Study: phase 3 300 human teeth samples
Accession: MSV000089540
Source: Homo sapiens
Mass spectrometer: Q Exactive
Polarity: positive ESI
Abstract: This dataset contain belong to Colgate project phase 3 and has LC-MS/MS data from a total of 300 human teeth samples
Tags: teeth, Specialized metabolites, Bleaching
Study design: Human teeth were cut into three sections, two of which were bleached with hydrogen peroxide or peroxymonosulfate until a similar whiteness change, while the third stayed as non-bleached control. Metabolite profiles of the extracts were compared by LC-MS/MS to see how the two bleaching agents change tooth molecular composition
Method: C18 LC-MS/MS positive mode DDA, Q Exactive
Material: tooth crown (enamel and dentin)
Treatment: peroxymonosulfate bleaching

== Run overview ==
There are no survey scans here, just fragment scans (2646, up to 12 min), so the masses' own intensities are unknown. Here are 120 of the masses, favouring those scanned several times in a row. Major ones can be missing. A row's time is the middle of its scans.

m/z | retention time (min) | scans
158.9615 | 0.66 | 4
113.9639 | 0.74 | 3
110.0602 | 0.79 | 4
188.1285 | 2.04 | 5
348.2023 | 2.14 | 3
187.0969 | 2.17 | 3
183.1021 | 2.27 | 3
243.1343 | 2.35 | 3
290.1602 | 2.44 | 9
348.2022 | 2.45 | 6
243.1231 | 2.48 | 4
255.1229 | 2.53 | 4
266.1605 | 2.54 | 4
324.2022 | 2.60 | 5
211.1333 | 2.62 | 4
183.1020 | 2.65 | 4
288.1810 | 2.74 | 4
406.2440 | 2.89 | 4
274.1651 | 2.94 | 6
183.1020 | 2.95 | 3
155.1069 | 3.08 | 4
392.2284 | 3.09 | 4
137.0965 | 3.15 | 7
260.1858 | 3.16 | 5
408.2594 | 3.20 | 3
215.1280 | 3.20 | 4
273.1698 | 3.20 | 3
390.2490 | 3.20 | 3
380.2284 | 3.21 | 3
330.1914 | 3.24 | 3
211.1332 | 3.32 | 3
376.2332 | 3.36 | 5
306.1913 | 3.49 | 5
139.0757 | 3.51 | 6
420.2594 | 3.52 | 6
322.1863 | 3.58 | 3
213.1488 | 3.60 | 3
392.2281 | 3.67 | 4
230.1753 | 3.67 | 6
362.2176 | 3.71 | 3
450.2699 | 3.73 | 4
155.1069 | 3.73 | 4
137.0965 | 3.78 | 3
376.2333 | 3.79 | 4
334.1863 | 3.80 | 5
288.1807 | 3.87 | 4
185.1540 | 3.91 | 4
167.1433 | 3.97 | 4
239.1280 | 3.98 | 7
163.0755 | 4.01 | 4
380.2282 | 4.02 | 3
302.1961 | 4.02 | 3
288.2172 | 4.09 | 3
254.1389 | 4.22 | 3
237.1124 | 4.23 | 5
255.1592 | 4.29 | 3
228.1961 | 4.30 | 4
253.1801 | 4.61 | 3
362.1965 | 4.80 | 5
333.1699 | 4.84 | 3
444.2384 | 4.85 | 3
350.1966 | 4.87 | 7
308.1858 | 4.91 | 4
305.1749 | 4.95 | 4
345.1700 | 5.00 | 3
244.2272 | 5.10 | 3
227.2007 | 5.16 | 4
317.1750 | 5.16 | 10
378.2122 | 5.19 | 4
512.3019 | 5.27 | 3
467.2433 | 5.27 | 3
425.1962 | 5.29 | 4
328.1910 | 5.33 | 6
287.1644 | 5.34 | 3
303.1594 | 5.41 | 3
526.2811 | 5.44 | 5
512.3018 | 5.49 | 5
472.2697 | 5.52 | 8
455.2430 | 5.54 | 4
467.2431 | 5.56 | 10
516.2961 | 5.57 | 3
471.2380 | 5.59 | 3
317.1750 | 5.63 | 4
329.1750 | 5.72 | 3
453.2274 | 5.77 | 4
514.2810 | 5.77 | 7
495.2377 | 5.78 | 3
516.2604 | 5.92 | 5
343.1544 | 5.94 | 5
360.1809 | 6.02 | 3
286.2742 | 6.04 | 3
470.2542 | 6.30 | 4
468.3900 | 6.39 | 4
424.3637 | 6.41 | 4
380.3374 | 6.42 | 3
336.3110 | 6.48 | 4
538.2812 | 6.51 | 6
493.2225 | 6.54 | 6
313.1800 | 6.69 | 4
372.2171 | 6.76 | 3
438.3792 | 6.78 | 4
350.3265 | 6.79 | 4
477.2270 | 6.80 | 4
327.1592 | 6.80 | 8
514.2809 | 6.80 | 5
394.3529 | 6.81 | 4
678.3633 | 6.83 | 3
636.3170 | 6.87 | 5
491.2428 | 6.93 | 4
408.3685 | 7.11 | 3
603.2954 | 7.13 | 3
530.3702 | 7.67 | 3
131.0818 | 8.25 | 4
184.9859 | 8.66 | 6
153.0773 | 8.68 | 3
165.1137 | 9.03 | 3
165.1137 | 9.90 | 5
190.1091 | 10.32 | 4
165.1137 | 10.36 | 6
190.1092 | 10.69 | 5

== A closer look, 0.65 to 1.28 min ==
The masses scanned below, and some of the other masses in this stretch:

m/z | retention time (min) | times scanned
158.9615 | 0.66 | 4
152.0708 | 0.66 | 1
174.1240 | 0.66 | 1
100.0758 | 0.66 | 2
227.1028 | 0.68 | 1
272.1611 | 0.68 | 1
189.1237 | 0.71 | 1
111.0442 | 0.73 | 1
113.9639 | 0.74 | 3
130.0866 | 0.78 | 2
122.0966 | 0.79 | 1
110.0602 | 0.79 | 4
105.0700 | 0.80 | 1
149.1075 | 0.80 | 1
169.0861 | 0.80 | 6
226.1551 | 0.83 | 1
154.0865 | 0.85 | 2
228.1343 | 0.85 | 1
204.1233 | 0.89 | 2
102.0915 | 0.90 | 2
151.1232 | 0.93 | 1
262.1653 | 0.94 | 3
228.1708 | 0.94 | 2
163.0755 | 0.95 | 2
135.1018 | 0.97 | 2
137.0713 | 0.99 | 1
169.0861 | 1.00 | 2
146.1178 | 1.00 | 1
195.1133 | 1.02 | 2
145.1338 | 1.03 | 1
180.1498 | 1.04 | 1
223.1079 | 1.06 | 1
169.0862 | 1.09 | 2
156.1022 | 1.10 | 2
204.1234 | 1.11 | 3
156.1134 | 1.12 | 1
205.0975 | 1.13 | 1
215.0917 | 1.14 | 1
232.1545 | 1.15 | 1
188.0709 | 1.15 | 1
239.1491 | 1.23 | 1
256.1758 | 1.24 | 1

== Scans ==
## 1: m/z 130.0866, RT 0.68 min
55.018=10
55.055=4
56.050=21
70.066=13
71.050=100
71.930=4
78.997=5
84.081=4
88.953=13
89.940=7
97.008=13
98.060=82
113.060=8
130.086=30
Likely formula C6H11NO2 ([M+H]+, ion C6H12NO2+). Estimated probability 0.77.

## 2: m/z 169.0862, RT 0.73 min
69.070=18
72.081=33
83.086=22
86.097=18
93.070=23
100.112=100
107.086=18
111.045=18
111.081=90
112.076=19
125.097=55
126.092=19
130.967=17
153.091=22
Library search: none. No confident formula. Mass differences fit CO2 to 125.097, C3H2O3 to 83.086. Fragments with one fitting formula: 125.097 C8H13O+, 112.076 C6H10NO+, 111.081 C7H11O+, 93.070 C7H9+, 83.086 C6H11+.

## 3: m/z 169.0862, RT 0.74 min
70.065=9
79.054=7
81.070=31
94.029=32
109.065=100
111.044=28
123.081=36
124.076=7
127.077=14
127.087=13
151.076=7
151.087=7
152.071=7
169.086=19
Likely formula C9H12O3 ([M+H]+, ion C9H13O3+). Estimated probability 0.79.
Ranked candidates for C9H12O3 [M+H]+: 3-methyl-2-(3-oxobutyl)-2H-furan-5-one, CC(=O)CCC1OC(=O)C=C1C, p=6%; 3,5-dimethyl-5-(2-oxopropyl)furan-2-one, CC(=O)CC1(C)C=C(C)C(=O)O1, p=5%; 2-(3-oxobutyl)cyclopentane-1,3-dione, CC(=O)CCC1C(=O)CCC1=O, p=3%; CC(=O)CCC1=C(C)COC1=O (in silico), p=3%; something else, p=83%

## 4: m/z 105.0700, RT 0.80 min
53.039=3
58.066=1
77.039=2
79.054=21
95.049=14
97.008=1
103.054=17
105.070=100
Composition C8H9+; not identified further.

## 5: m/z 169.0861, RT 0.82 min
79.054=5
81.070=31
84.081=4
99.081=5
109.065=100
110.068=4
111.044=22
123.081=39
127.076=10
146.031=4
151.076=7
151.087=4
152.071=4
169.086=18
Composition C9H13O3+; not identified further. Estimated probability 1.00.

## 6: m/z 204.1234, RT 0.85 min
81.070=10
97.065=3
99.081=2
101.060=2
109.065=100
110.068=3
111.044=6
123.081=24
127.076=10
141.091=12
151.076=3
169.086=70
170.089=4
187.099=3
Composition C9H18NO4+; not identified further. Estimated probability 1.00. Class: Lactones.

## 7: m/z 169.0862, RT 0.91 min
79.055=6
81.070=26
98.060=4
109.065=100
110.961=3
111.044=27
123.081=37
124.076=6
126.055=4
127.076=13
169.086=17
Composition C9H13O3+; not identified further. Estimated probability 1.00.

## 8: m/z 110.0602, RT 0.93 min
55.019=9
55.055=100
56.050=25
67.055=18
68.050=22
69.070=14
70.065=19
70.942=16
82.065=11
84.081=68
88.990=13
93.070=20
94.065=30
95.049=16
Composition C6H8NO+; not identified further. Estimated probability 1.00.

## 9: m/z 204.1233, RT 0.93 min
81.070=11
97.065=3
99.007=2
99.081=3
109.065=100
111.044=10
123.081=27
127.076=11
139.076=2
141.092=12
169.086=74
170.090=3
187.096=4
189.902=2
Composition C9H18NO4+; not identified further. Estimated probability 1.00. Class: Lactones.

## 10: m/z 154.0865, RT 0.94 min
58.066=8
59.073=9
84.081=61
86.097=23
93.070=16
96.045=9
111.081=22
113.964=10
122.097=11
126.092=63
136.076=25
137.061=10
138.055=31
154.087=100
Composition C8H12NO2+; not identified further. Estimated probability 1.00.

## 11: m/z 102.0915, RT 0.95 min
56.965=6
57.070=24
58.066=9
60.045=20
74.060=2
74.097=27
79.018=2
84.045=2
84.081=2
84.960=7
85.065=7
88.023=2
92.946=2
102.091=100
Composition C5H12NO+; not identified further. Estimated probability 1.00.

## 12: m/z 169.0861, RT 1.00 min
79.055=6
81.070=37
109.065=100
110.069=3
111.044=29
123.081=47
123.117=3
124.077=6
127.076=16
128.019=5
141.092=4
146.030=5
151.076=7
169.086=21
Composition C9H13O3+; not identified further. Estimated probability 1.00.

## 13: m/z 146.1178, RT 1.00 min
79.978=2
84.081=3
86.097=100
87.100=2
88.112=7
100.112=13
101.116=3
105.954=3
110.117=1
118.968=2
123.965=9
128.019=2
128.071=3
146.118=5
Composition C7H16NO2+; not identified further. Estimated probability 1.00.

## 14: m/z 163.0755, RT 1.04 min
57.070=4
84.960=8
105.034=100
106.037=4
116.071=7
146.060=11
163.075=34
Composition C10H11O2+; not identified further. Estimated probability 1.00.
Ranked candidates for C10H10O2 [M+H]+: Benzoylacetone, CC(=O)CC(=O)c1ccccc1, p=48%; Allyl benzoate, C=CCOC(=O)c1ccccc1, p=10%; something else, p=42%

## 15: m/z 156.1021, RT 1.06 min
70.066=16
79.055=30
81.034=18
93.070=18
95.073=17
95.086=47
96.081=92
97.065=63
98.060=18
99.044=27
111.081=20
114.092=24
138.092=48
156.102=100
Composition C8H14NO2+; not identified further. Estimated probability 1.00.

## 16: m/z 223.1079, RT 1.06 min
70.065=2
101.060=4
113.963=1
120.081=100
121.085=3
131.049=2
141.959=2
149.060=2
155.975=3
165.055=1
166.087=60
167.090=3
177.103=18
Neutral formula C11H14N2O3 ([M+H]+); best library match Glycyl-L-phenylalanine, SMILES NCC(=O)NC(Cc1ccccc1)C(=O)O. Belongs to Organic acids and derivatives > Carboxylic acids and derivatives.

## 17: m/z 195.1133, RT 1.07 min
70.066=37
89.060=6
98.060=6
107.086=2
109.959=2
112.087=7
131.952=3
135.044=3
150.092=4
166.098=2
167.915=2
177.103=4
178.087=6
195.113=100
Composition C10H15N2O2+; not identified further. Estimated probability 0.94.

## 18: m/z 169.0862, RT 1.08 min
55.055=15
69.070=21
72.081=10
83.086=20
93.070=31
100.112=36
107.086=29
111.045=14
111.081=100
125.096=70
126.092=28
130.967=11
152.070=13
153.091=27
Composition C9H13O3+; not identified further. Estimated probability 0.99.

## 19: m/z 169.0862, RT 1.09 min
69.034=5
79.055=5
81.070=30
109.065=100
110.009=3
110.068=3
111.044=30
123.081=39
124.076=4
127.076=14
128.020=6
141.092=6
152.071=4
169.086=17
Composition C9H13O3+; not identified further. Estimated probability 1.00.

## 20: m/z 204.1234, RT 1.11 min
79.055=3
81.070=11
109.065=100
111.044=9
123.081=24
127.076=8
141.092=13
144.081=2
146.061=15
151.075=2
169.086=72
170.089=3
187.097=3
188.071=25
Composition C9H18NO4+; not identified further. Estimated probability 1.00. Class: Lactones.

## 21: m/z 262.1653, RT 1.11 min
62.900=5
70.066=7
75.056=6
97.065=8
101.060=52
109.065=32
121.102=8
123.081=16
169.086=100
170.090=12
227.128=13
Composition C12H24NO5+; not identified further. Estimated probability 1.00.

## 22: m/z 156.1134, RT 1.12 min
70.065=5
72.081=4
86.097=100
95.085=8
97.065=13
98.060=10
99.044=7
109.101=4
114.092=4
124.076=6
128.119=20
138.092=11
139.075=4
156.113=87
Likely formula C7H13N3O ([M+H]+, ion C7H14N3O+). Estimated probability 0.96. Class: Carboxylic acids and derivatives.
Ranked candidates for C7H13N3O [M+H]+: 2-amino-4,4-diethyl-1H-imidazol-5-one, CCC1(CC)N=C(N)NC1=O, p=18%; 2-amino-4-butyl-1,4-dihydroimidazol-5-one, CCCCC1N=C(N)NC1=O, p=14%; 2-amino-4-(2-methylpropyl)-1,4-dihydroimidazol-5-one, CC(C)CC1N=C(N)NC1=O, p=10%; something else, p=58%

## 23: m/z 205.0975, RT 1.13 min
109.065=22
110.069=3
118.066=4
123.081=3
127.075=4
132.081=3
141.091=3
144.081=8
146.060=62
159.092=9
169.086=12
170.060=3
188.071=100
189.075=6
[M+H]+ of Tryptophan (C11H12N2O2); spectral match. NC(Cc1c[nH]c2ccccc12)C(=O)O The isomer O=C(O)CNCc1c[nH]c2ccccc12 fits about as well.

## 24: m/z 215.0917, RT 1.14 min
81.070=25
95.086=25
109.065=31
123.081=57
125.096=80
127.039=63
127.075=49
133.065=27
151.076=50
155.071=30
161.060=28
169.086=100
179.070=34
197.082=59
The ion is best explained as C10H15O5+.

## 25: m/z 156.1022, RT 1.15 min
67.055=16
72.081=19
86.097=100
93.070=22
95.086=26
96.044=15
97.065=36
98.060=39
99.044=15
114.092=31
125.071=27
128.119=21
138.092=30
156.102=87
Composition C8H14NO2+; not identified further. Estimated probability 1.00.

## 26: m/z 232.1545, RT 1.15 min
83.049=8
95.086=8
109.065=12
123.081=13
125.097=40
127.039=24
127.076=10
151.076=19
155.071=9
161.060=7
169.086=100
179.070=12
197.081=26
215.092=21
Likely formula C11H18O4 ([M+NH4]+, ion C11H22NO4+). Estimated probability 0.94.

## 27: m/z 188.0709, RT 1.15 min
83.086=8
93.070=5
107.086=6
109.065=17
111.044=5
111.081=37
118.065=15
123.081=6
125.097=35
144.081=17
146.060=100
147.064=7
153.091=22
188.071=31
Elutes with scan 23, and the two masses fit one molecule, C11H12N2O2, as [M+H]+ there and [M+H-NH3]+ here. The ion is then C11H10NO2+.

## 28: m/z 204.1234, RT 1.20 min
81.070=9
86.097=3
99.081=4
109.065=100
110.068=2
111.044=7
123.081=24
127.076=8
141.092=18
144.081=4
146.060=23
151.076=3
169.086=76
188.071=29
Likely formula C9H14O4 ([M+NH4]+, ion C9H18NO4+). Estimated probability 0.99. Class: Lactones.

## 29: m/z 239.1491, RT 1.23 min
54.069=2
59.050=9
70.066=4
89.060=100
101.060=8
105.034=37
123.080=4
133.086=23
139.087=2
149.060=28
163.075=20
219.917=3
Likely formula C10H22O6 ([M+H]+, ion C10H23O6+). Estimated probability 0.99.

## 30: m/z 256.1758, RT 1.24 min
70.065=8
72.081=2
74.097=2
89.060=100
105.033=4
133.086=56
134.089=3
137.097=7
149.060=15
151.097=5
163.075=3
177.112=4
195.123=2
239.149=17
Appears at about the same time as scan 29, and the two masses fit one molecule, C10H22O6, as [M+H]+ there and [M+NH4]+ here. [M+NH4]+ of C10H22O6, probably pentaethylene glycol, OCCOCCOCCOCCOCCO. Estimated probability 0.88. Class: Organooxygen compounds.
Ranked candidates for C10H22O6 [M+NH4]+: pentaethylene glycol, OCCOCCOCCOCCOCCO, p=88%; something else, p=12%

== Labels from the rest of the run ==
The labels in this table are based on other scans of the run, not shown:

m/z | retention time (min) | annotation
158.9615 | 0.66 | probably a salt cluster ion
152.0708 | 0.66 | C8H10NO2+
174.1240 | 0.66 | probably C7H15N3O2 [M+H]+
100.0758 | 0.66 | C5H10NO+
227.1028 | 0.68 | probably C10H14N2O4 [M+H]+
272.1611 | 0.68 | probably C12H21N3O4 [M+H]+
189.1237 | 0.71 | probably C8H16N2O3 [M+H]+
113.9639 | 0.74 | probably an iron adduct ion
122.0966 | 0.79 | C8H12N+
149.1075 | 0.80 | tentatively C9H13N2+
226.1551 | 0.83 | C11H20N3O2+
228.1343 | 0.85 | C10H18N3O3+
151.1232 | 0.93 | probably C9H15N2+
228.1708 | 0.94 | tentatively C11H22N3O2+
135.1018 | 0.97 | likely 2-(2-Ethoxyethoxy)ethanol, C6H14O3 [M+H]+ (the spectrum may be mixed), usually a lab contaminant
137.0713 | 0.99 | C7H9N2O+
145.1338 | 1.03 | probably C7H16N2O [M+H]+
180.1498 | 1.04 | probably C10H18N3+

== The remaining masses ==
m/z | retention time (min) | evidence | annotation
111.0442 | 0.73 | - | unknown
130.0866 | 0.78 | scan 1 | probably C6H11NO2 [M+H]+
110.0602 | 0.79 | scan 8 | C6H8NO+
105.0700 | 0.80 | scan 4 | probably C8H9+
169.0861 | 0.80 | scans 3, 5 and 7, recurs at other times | probably C9H12O3 [M+H]+ (perhaps background, or a peak's tail)
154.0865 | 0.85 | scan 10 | C8H12NO2+
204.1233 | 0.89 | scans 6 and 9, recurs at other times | C9H18NO4+ (perhaps background, or a peak's tail)
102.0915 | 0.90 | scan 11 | C5H12NO+
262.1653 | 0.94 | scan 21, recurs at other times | C12H24NO5+ (perhaps background, or a peak's tail)
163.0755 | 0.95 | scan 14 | C10H11O2+
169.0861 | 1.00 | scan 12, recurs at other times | C9H13O3+ (perhaps background, or a peak's tail)
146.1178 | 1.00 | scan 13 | C7H16NO2+
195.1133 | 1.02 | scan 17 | C10H15N2O2+
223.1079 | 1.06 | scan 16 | putatively Glycyl-L-phenylalanine, C11H14N2O3 [M+H]+
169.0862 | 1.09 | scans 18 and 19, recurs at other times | C9H13O3+ (perhaps background, or a peak's tail)
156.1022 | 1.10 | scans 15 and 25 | C8H14NO2+
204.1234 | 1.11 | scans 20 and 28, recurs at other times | probably C9H14O4 [M+NH4]+ (perhaps background, or a peak's tail)
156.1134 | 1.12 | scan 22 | probably C7H13N3O [M+H]+
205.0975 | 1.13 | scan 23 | putatively Tryptophan or an isomer, C11H12N2O2 [M+H]+
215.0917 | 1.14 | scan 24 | C10H15O5+
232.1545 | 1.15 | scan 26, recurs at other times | probably C11H18O4 [M+NH4]+ (perhaps background, or a peak's tail)
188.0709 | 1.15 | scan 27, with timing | probably [M+H-NH3]+ of the molecule that gives 205.0975 (putatively Tryptophan or an isomer)
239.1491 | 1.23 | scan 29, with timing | probably [M+H]+ of the molecule that gives 256.1758 (likely pentaethylene glycol), usually a lab contaminant
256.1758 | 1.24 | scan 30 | likely pentaethylene glycol, C10H22O6 [M+NH4]+, usually a lab contaminant

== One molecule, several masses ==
- At 1.13 min, 2 masses probably come from one molecule, putatively Tryptophan or an isomer (C11H12N2O2): 205.0975 [M+H]+ and 188.0709 [M+H-NH3]+.
- At 1.24 min, 2 masses probably come from one molecule, likely pentaethylene glycol (C10H22O6), usually a lab contaminant: 256.1758 [M+NH4]+ and 239.1491 [M+H]+.